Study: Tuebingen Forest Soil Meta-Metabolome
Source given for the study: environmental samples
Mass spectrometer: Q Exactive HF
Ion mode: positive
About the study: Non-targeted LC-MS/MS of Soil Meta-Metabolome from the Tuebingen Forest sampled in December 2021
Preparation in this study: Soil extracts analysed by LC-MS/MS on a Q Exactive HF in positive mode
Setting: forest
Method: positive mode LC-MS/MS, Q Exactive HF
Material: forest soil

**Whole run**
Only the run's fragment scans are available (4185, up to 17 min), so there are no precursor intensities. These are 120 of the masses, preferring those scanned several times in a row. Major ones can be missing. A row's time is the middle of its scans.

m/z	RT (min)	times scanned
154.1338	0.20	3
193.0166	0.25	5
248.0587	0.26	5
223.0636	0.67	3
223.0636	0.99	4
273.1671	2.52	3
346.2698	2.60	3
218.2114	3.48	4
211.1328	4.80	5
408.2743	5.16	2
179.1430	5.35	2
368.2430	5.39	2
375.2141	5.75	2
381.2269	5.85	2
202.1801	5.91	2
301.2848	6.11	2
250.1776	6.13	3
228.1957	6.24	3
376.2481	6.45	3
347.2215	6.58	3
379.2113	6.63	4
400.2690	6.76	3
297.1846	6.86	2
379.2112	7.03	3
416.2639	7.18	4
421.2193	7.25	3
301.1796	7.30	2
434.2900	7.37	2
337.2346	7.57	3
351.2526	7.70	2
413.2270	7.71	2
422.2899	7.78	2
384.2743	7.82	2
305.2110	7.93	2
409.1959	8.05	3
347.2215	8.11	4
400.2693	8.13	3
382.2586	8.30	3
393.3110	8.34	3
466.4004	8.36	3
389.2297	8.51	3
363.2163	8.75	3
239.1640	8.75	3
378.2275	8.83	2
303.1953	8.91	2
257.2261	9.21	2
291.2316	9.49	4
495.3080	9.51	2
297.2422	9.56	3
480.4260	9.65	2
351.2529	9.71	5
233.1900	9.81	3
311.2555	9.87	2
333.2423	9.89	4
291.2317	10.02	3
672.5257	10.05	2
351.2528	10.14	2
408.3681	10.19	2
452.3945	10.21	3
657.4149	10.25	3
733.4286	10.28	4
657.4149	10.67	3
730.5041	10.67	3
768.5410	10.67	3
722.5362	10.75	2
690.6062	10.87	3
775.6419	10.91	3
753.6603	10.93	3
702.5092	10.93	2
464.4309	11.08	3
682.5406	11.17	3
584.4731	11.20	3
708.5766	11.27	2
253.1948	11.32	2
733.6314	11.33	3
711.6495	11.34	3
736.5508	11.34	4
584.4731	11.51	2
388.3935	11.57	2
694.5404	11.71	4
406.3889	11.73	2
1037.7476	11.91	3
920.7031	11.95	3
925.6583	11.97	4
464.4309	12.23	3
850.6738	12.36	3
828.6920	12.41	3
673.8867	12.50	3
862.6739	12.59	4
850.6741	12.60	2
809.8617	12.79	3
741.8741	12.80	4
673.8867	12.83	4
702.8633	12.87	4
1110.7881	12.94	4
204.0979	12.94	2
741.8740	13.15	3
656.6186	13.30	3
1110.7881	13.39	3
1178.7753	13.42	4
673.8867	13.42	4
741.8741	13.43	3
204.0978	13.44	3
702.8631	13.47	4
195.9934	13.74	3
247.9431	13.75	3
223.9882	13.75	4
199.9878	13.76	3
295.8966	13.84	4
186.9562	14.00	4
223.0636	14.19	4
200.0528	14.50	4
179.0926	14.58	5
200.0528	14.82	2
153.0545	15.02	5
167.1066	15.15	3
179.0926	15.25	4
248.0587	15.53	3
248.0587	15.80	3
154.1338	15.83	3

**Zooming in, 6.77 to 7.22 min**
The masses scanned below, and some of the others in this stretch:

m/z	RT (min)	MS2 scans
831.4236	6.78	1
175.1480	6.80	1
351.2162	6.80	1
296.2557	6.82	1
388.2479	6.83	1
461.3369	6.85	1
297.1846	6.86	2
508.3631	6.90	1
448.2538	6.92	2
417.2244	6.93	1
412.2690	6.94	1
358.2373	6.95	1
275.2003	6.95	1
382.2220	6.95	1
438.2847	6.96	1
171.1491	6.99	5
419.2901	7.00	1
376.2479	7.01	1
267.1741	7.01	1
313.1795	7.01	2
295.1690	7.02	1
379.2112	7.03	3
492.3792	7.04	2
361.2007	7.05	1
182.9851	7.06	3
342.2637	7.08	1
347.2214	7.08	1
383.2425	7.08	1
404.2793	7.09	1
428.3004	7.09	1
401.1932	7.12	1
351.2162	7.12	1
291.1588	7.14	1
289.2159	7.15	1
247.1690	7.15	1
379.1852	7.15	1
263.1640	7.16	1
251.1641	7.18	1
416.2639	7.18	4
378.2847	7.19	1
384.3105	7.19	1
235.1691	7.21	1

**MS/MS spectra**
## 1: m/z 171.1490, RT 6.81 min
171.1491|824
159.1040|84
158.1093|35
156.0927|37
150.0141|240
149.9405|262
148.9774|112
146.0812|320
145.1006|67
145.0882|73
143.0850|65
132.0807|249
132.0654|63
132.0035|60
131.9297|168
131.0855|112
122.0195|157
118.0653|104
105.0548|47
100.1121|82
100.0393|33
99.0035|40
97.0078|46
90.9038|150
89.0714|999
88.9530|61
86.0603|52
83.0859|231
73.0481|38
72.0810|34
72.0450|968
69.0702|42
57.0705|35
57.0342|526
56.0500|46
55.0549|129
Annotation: Likely formula C9H18N2O ([M+H]+, ion C9H19N2O+). Confidence 0.72.
Assigned peaks: m/z 55.0549 C4H7+; m/z 56.0500 C3H6N+; m/z 57.0342 C3H5O+; m/z 69.0702 C5H9+; m/z 72.0450 C3H6NO+ (loss of C6H13N); m/z 83.0859 C6H11+ (loss of C3H8N2O); m/z 86.0603 C4H8NO+ (loss of C5H11N); m/z 89.0714 C3H9N2O+ (loss of C6H10); m/z 100.1121 C6H14N+ (loss of C3H5NO); m/z 171.1491 precursor

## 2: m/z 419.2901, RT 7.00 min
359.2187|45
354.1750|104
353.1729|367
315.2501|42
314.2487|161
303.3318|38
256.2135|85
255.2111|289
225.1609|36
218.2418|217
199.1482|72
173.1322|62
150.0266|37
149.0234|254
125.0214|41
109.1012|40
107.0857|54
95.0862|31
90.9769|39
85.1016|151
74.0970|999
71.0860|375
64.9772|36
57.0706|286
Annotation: Best ion formula, uncertain: C24H39N2O4+. Confidence 0.70.
Assigned peaks: m/z 57.0706 C4H9+; m/z 71.0860 C5H11+; m/z 74.0970 C4H12N+; m/z 85.1016 C6H13+; m/z 107.0857 C8H11+; m/z 109.1012 C8H13+; m/z 149.0234 C8H5O3+; m/z 173.1322 C13H17+; m/z 199.1482 C15H19+; m/z 255.2111 C19H27+; m/z 314.2487 C21H32NO+

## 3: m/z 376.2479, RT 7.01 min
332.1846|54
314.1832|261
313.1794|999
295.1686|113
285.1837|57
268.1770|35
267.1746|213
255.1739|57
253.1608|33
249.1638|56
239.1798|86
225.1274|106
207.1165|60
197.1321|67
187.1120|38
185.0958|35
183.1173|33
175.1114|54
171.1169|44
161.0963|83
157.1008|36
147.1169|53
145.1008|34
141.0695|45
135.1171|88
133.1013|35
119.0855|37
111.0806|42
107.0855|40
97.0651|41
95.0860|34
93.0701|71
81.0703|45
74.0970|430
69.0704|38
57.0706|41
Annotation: Best ion formula, uncertain: C22H34NO4+. Confidence 0.89.
Assigned peaks: m/z 57.0706 C4H9+; m/z 81.0703 C6H9+; m/z 93.0701 C7H9+; m/z 97.0651 C6H9O+; m/z 111.0806 C7H11O+; m/z 135.1171 C10H15+; m/z 141.0695 C11H9+; m/z 147.1169 C11H15+; m/z 161.0963 C11H13O+; m/z 171.1169 C13H15+; m/z 175.1114 C12H15O+; m/z 197.1321 C15H17+; m/z 239.1798 C18H23+; m/z 249.1638 C19H21+; m/z 255.1739 C18H23O+; m/z 267.1746 C19H23O+; m/z 295.1686 C20H23O2+; m/z 313.1794 C20H25O3+

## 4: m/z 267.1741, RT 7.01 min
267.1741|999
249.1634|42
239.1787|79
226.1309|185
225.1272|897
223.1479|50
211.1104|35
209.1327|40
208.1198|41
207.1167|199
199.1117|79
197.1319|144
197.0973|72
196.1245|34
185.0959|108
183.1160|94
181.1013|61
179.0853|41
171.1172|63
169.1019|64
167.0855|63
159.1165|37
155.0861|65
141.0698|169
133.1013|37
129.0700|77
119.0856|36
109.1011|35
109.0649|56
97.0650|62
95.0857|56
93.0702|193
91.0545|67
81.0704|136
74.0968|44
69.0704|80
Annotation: Composition C19H23O+; not identified further. Confidence 0.99.
Assigned peaks: m/z 69.0704 C5H9+; m/z 81.0704 C6H9+; m/z 91.0545 C7H7+; m/z 93.0702 C7H9+; m/z 95.0857 C7H11+; m/z 97.0650 C6H9O+; m/z 109.0649 C7H9O+; m/z 119.0856 C9H11+; m/z 129.0700 C10H9+; m/z 141.0698 C11H9+; m/z 155.0861 C12H11+; m/z 159.1165 C12H15+; m/z 167.0855 C13H11+; m/z 169.1019 C13H13+ (loss of C6H10O); m/z 171.1172 C13H15+ (loss of C6H8O); m/z 179.0853 C14H11+ (loss of C5H12O); m/z 181.1013 C14H13+ (loss of C5H10O); m/z 185.0959 C13H13O+ (loss of C6H10); m/z 197.0973 C14H13O+ (loss of C5H10); m/z 197.1319 C15H17+ (loss of C4H6O); m/z 199.1117 C14H15O+ (loss of C5H8); m/z 207.1167 C16H15+ (loss of C3H8O); m/z 209.1327 C16H17+ (loss of C3H6O); m/z 223.1479 C17H19+ (loss of C2H4O); m/z 225.1272 C16H17O+ (loss of C3H6); m/z 239.1787 C18H23+ (loss of CO); m/z 249.1634 C19H21+ (loss of H2O); m/z 267.1741 precursor

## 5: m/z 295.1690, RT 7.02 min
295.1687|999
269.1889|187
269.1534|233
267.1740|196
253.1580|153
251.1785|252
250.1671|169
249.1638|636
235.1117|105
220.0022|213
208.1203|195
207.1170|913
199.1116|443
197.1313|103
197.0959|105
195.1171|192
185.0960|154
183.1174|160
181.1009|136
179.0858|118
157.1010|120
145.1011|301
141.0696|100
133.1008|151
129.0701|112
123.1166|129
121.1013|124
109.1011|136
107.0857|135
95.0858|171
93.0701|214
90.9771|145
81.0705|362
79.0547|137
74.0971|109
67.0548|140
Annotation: Composition C20H23O2+; not identified further. Confidence 0.99.
Assigned peaks: m/z 67.0548 C5H7+; m/z 79.0547 C6H7+; m/z 81.0705 C6H9+; m/z 93.0701 C7H9+; m/z 95.0858 C7H11+; m/z 107.0857 C8H11+; m/z 109.1011 C8H13+; m/z 123.1166 C9H15+; m/z 129.0701 C10H9+; m/z 141.0696 C11H9+; m/z 145.1011 C11H13+; m/z 157.1010 C12H13+; m/z 179.0858 C14H11+; m/z 181.1009 C14H13+; m/z 183.1174 C14H15+; m/z 185.0960 C13H13O+; m/z 195.1171 C15H15+; m/z 197.0959 C14H13O+ (loss of C6H10O); m/z 199.1116 C14H15O+ (loss of C6H8O); m/z 207.1170 C16H15+ (loss of C4H8O2); m/z 235.1117 C17H15O+ (loss of C3H8O); m/z 249.1638 C19H21+ (loss of CH2O2); m/z 253.1580 C18H21O+ (loss of C2H2O); m/z 267.1740 C19H23O+ (loss of CO); m/z 269.1534 C18H21O2+ (loss of C2H2); m/z 295.1687 precursor

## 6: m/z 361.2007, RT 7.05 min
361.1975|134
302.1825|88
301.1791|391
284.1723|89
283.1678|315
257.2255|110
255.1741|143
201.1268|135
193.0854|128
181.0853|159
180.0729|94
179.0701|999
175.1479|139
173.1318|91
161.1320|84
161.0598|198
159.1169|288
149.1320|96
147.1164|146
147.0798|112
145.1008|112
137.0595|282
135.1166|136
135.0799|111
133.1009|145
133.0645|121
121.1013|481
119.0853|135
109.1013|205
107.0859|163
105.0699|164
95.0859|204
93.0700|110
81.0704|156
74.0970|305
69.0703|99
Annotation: Likely formula C21H28O5 ([M+H]+, ion C21H29O5+). Confidence 0.96.
Assigned peaks: m/z 69.0703 C5H9+; m/z 81.0704 C6H9+; m/z 93.0700 C7H9+; m/z 95.0859 C7H11+; m/z 105.0699 C8H9+; m/z 107.0859 C8H11+; m/z 109.1013 C8H13+; m/z 119.0853 C9H11+; m/z 133.0645 C9H9O+; m/z 135.0799 C9H11O+; m/z 135.1166 C10H15+; m/z 137.0595 C8H9O2+; m/z 145.1008 C11H13+; m/z 147.0798 C10H11O+; m/z 147.1164 C11H15+; m/z 149.1320 C11H17+; m/z 159.1169 C12H15+; m/z 161.0598 C10H9O2+; m/z 161.1320 C12H17+; m/z 173.1318 C13H17+; m/z 175.1479 C13H19+; m/z 179.0701 C10H11O3+; m/z 181.0853 C10H13O3+; m/z 193.0854 C11H13O3+; m/z 201.1268 C14H17O+; m/z 255.1741 C18H23O+; m/z 361.1975 precursor

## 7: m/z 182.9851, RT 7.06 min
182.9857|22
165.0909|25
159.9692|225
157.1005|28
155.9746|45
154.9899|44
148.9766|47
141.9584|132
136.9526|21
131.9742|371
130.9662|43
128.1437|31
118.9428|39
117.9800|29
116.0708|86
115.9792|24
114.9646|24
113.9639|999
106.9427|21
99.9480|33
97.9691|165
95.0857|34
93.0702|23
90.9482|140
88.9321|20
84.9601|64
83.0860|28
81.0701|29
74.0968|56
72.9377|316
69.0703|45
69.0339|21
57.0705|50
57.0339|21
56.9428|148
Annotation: Likely inorganic or metal-containing ion. Confidence 0.80.

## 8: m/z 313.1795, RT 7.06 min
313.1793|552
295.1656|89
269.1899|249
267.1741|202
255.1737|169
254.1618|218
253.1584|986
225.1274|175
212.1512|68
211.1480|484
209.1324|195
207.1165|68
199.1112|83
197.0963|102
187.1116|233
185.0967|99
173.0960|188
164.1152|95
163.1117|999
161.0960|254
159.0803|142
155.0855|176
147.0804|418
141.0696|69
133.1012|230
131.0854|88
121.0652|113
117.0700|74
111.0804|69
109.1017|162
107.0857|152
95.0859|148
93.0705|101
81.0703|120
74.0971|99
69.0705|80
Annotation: Composition C20H25O3+; not identified further. Confidence 1.00.
Assigned peaks: m/z 69.0705 C5H9+; m/z 81.0703 C6H9+; m/z 93.0705 C7H9+; m/z 95.0859 C7H11+; m/z 107.0857 C8H11+; m/z 109.1017 C8H13+; m/z 111.0804 C7H11O+; m/z 117.0700 C9H9+; m/z 121.0652 C8H9O+; m/z 131.0854 C10H11+; m/z 141.0696 C11H9+; m/z 147.0804 C10H11O+; m/z 155.0855 C12H11+; m/z 159.0803 C11H11O+; m/z 161.0960 C11H13O+; m/z 163.1117 C11H15O+; m/z 173.0960 C12H13O+; m/z 185.0967 C13H13O+; m/z 187.1116 C13H15O+; m/z 197.0963 C14H13O+; m/z 199.1112 C14H15O+; m/z 207.1165 C16H15+; m/z 209.1324 C16H17+; m/z 211.1480 C16H19+; m/z 225.1274 C16H17O+ (loss of C4H8O2); m/z 253.1584 C18H21O+ (loss of C2H4O2); m/z 255.1737 C18H23O+ (loss of C2H2O2); m/z 267.1741 C19H23O+ (loss of CH2O2); m/z 269.1899 C19H25O+ (loss of CO2); m/z 313.1793 precursor

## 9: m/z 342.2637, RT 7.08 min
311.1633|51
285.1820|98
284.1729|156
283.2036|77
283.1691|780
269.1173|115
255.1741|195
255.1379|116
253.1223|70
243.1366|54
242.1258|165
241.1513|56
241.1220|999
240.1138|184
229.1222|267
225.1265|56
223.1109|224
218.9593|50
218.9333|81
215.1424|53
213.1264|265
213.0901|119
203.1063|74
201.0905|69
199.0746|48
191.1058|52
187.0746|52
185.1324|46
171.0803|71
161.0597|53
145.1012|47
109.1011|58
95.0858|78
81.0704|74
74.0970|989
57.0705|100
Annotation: Best ion formula, uncertain: C19H36NO4+. Much of the strong signal is not assigned to this ion.

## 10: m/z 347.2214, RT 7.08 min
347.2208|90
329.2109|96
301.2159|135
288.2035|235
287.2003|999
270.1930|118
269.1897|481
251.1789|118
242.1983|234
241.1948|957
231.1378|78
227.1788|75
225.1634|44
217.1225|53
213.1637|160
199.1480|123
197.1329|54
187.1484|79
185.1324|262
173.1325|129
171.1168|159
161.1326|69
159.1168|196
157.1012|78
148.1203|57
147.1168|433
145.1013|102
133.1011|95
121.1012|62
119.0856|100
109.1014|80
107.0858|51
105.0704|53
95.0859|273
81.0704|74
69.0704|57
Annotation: Level 3: related to the [M+H]+ ion of Gibberellin A12, C=C1CC23CC1CCC2C1(C)CCCC(C)(C(=O)O)C1C3C(=O)O, with +CH2 (+14.0157 Da). Likely C21H30O4, observed as [M+H]+. Most simply one more CH2 (methylated form or homolog), position undetermined. The formula is firmer than the structure.
Assigned peaks: m/z 81.0704 C6H9+; m/z 95.0859 C7H11+; m/z 105.0704 C8H9+; m/z 107.0858 C8H11+; m/z 109.1014 C8H13+; m/z 119.0856 C9H11+; m/z 145.1013 C11H13+; m/z 147.1168 C11H15+; m/z 157.1012 C12H13+; m/z 159.1168 C12H15+; m/z 161.1326 C12H17+; m/z 171.1168 C13H15+; m/z 173.1325 C13H17+; m/z 185.1324 C14H17+; m/z 187.1484 C14H19+; m/z 199.1480 C15H19+; m/z 213.1637 C16H21+; m/z 217.1225 C14H17O2+; m/z 227.1788 C17H23+; m/z 231.1378 C15H19O2+; m/z 241.1948 C18H25+; m/z 269.1897 C19H25O+ (loss of C2H6O3); m/z 287.2003 C19H27O2+ (loss of C2H4O2); m/z 301.2159 C20H29O2+ (loss of CH2O2); m/z 329.2109 C21H29O3+ (loss of H2O); m/z 347.2208 precursor

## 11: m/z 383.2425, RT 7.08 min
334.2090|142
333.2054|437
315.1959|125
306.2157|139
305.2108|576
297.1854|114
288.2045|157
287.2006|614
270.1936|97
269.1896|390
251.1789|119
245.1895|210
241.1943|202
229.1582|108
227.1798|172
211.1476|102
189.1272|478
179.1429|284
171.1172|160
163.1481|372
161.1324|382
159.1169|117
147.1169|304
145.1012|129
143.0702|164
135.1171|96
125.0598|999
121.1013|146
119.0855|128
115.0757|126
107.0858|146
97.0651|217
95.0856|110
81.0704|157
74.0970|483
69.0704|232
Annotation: Likely formula C21H34O6 ([M+H]+, ion C21H35O6+). Confidence 0.88.
Assigned peaks: m/z 69.0704 C5H9+; m/z 81.0704 C6H9+; m/z 95.0856 C7H11+; m/z 97.0651 C6H9O+; m/z 107.0858 C8H11+; m/z 115.0757 C6H11O2+; m/z 119.0855 C9H11+; m/z 125.0598 C7H9O2+; m/z 135.1171 C10H15+; m/z 143.0702 C7H11O3+; m/z 145.1012 C11H13+; m/z 147.1169 C11H15+; m/z 159.1169 C12H15+; m/z 161.1324 C12H17+; m/z 163.1481 C12H19+; m/z 171.1172 C13H15+; m/z 179.1429 C12H19O+; m/z 189.1272 C13H17O+; m/z 245.1895 C17H25O+; m/z 251.1789 C19H23+; m/z 269.1896 C19H25O+; m/z 287.2006 C19H27O2+; m/z 297.1854 C20H25O2+; m/z 305.2108 C19H29O3+ (loss of C2H6O3); m/z 315.1959 C20H27O3+; m/z 333.2054 C20H29O4+

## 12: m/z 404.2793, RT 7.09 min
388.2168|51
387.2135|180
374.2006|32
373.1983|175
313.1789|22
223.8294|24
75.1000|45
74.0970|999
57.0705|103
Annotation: Composition C24H38NO4+; not identified further. This scan alone may not settle the call. Confidence 0.95.
Assigned peaks: m/z 57.0705 C4H9+

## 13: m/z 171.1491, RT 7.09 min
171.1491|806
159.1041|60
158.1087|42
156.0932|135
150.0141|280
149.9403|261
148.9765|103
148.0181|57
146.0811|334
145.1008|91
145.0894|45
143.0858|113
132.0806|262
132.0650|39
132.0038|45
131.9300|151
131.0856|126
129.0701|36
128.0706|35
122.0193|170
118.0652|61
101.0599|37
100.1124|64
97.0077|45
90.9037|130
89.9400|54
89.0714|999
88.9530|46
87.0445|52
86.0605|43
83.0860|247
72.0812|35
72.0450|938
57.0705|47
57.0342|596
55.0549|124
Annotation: Likely formula C9H18N2O ([M+H]+, ion C9H19N2O+). Confidence 0.80.
Assigned peaks: m/z 55.0549 C4H7+; m/z 57.0342 C3H5O+; m/z 57.0705 C4H9+; m/z 72.0450 C3H6NO+ (loss of C6H13N); m/z 83.0860 C6H11+ (loss of C3H8N2O); m/z 86.0605 C4H8NO+ (loss of C5H11N); m/z 89.0714 C3H9N2O+ (loss of C6H10); m/z 100.1124 C6H14N+ (loss of C3H5NO); m/z 171.1491 precursor

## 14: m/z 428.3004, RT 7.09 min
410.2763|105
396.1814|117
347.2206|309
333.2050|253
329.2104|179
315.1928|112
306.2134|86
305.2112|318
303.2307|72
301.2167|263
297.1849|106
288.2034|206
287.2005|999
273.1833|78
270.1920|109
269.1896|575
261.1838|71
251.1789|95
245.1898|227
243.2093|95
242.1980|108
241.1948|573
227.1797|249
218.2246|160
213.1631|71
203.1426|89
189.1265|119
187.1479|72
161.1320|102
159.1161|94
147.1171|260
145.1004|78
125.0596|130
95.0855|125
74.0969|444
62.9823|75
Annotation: Composition C23H42NO6+; not identified further.

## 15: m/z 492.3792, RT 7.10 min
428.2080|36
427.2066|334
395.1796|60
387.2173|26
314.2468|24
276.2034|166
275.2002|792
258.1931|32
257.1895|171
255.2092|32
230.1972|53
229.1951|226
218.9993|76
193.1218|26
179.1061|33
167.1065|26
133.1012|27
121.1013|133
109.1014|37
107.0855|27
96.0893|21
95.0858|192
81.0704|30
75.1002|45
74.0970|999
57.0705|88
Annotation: Small ions: 95.0858 C7H11+.

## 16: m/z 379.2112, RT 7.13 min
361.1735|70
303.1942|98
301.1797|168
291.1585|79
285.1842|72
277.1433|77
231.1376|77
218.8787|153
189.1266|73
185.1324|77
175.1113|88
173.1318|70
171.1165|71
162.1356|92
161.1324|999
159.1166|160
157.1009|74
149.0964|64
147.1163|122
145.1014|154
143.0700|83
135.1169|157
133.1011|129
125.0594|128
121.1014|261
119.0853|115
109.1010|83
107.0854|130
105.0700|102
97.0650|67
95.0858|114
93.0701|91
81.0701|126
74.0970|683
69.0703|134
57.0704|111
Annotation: Likely formula C21H30O6 ([M+H]+, ion C21H31O6+). Confidence 0.85.
Assigned peaks: m/z 57.0704 C4H9+; m/z 69.0703 C5H9+; m/z 81.0701 C6H9+; m/z 93.0701 C7H9+; m/z 95.0858 C7H11+; m/z 97.0650 C6H9O+; m/z 105.0700 C8H9+; m/z 107.0854 C8H11+; m/z 109.1010 C8H13+; m/z 119.0853 C9H11+; m/z 125.0594 C7H9O2+; m/z 135.1169 C10H15+; m/z 143.0700 C7H11O3+; m/z 145.1014 C11H13+; m/z 147.1163 C11H15+; m/z 149.0964 C10H13O+; m/z 157.1009 C12H13+; m/z 159.1166 C12H15+; m/z 161.1324 C12H17+; m/z 171.1165 C13H15+; m/z 173.1318 C13H17+; m/z 175.1113 C12H15O+; m/z 185.1324 C14H17+; m/z 189.1266 C13H17O+; m/z 231.1376 C15H19O2+; m/z 277.1433 C16H21O4+; m/z 291.1585 C17H23O4+ (loss of C4H8O2); m/z 301.1797 C19H25O3+ (loss of C2H6O3)

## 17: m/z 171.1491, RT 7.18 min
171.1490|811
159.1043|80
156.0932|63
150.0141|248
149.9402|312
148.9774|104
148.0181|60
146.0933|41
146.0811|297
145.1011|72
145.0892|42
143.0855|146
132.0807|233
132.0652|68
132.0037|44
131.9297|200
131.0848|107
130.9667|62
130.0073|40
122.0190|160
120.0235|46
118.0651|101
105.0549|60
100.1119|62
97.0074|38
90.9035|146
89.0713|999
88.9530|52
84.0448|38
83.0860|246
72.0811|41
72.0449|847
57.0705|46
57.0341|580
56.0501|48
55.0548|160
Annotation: Likely formula C9H18N2O ([M+H]+, ion C9H19N2O+). Confidence 0.89.
Assigned peaks: m/z 55.0548 C4H7+; m/z 56.0501 C3H6N+; m/z 57.0341 C3H5O+; m/z 57.0705 C4H9+; m/z 72.0449 C3H6NO+ (loss of C6H13N); m/z 72.0811 C4H10N+ (loss of C5H9NO); m/z 83.0860 C6H11+ (loss of C3H8N2O); m/z 89.0713 C3H9N2O+ (loss of C6H10); m/z 100.1119 C6H14N+ (loss of C3H5NO); m/z 171.1490 precursor

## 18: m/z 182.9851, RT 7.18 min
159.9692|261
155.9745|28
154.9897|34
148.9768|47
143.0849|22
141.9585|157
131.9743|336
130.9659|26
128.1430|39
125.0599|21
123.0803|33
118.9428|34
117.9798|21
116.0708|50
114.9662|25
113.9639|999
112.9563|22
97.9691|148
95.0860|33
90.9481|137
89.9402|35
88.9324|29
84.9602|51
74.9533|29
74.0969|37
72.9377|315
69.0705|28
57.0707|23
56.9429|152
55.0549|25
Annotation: Likely inorganic or metal-containing ion. Confidence 0.80.

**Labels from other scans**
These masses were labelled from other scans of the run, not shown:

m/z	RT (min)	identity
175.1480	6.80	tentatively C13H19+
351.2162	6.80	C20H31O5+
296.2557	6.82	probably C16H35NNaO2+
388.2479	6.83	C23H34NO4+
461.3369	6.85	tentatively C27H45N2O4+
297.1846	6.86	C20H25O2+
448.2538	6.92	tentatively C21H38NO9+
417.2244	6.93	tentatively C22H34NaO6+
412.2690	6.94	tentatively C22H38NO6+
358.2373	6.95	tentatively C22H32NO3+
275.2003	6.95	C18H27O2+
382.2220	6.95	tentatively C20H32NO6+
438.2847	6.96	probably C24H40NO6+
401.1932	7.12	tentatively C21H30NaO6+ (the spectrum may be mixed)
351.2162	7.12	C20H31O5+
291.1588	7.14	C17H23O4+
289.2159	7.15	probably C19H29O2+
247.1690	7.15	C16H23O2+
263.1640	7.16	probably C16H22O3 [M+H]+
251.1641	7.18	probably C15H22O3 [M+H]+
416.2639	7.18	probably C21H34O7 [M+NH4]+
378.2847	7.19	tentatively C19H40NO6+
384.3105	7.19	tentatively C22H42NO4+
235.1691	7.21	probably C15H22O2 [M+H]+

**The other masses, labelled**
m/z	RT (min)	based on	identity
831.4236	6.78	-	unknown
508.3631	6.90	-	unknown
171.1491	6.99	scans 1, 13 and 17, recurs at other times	probably C9H18N2O [M+H]+ (perhaps background, or a peak's tail)
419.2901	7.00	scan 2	tentatively C24H39N2O4+
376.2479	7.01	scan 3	tentatively C22H34NO4+
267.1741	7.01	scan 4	C19H23O+
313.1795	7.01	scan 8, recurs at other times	C20H25O3+ (perhaps background, or a peak's tail)
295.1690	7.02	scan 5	C20H23O2+
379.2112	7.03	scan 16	probably C21H30O6 [M+H]+
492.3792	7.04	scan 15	unknown
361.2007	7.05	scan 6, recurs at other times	probably C21H28O5 [M+H]+ (perhaps background, or a peak's tail)
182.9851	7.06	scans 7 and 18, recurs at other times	probably an inorganic or metal-containing ion (perhaps background, or a peak's tail)
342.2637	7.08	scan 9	tentatively C19H36NO4+ (the spectrum may be mixed)
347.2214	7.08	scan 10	probably C21H30O4 [M+H]+
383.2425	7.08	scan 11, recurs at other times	probably C21H34O6 [M+H]+ (perhaps background, or a peak's tail)
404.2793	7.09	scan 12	probably C24H38NO4+
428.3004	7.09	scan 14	probably C23H42NO6+
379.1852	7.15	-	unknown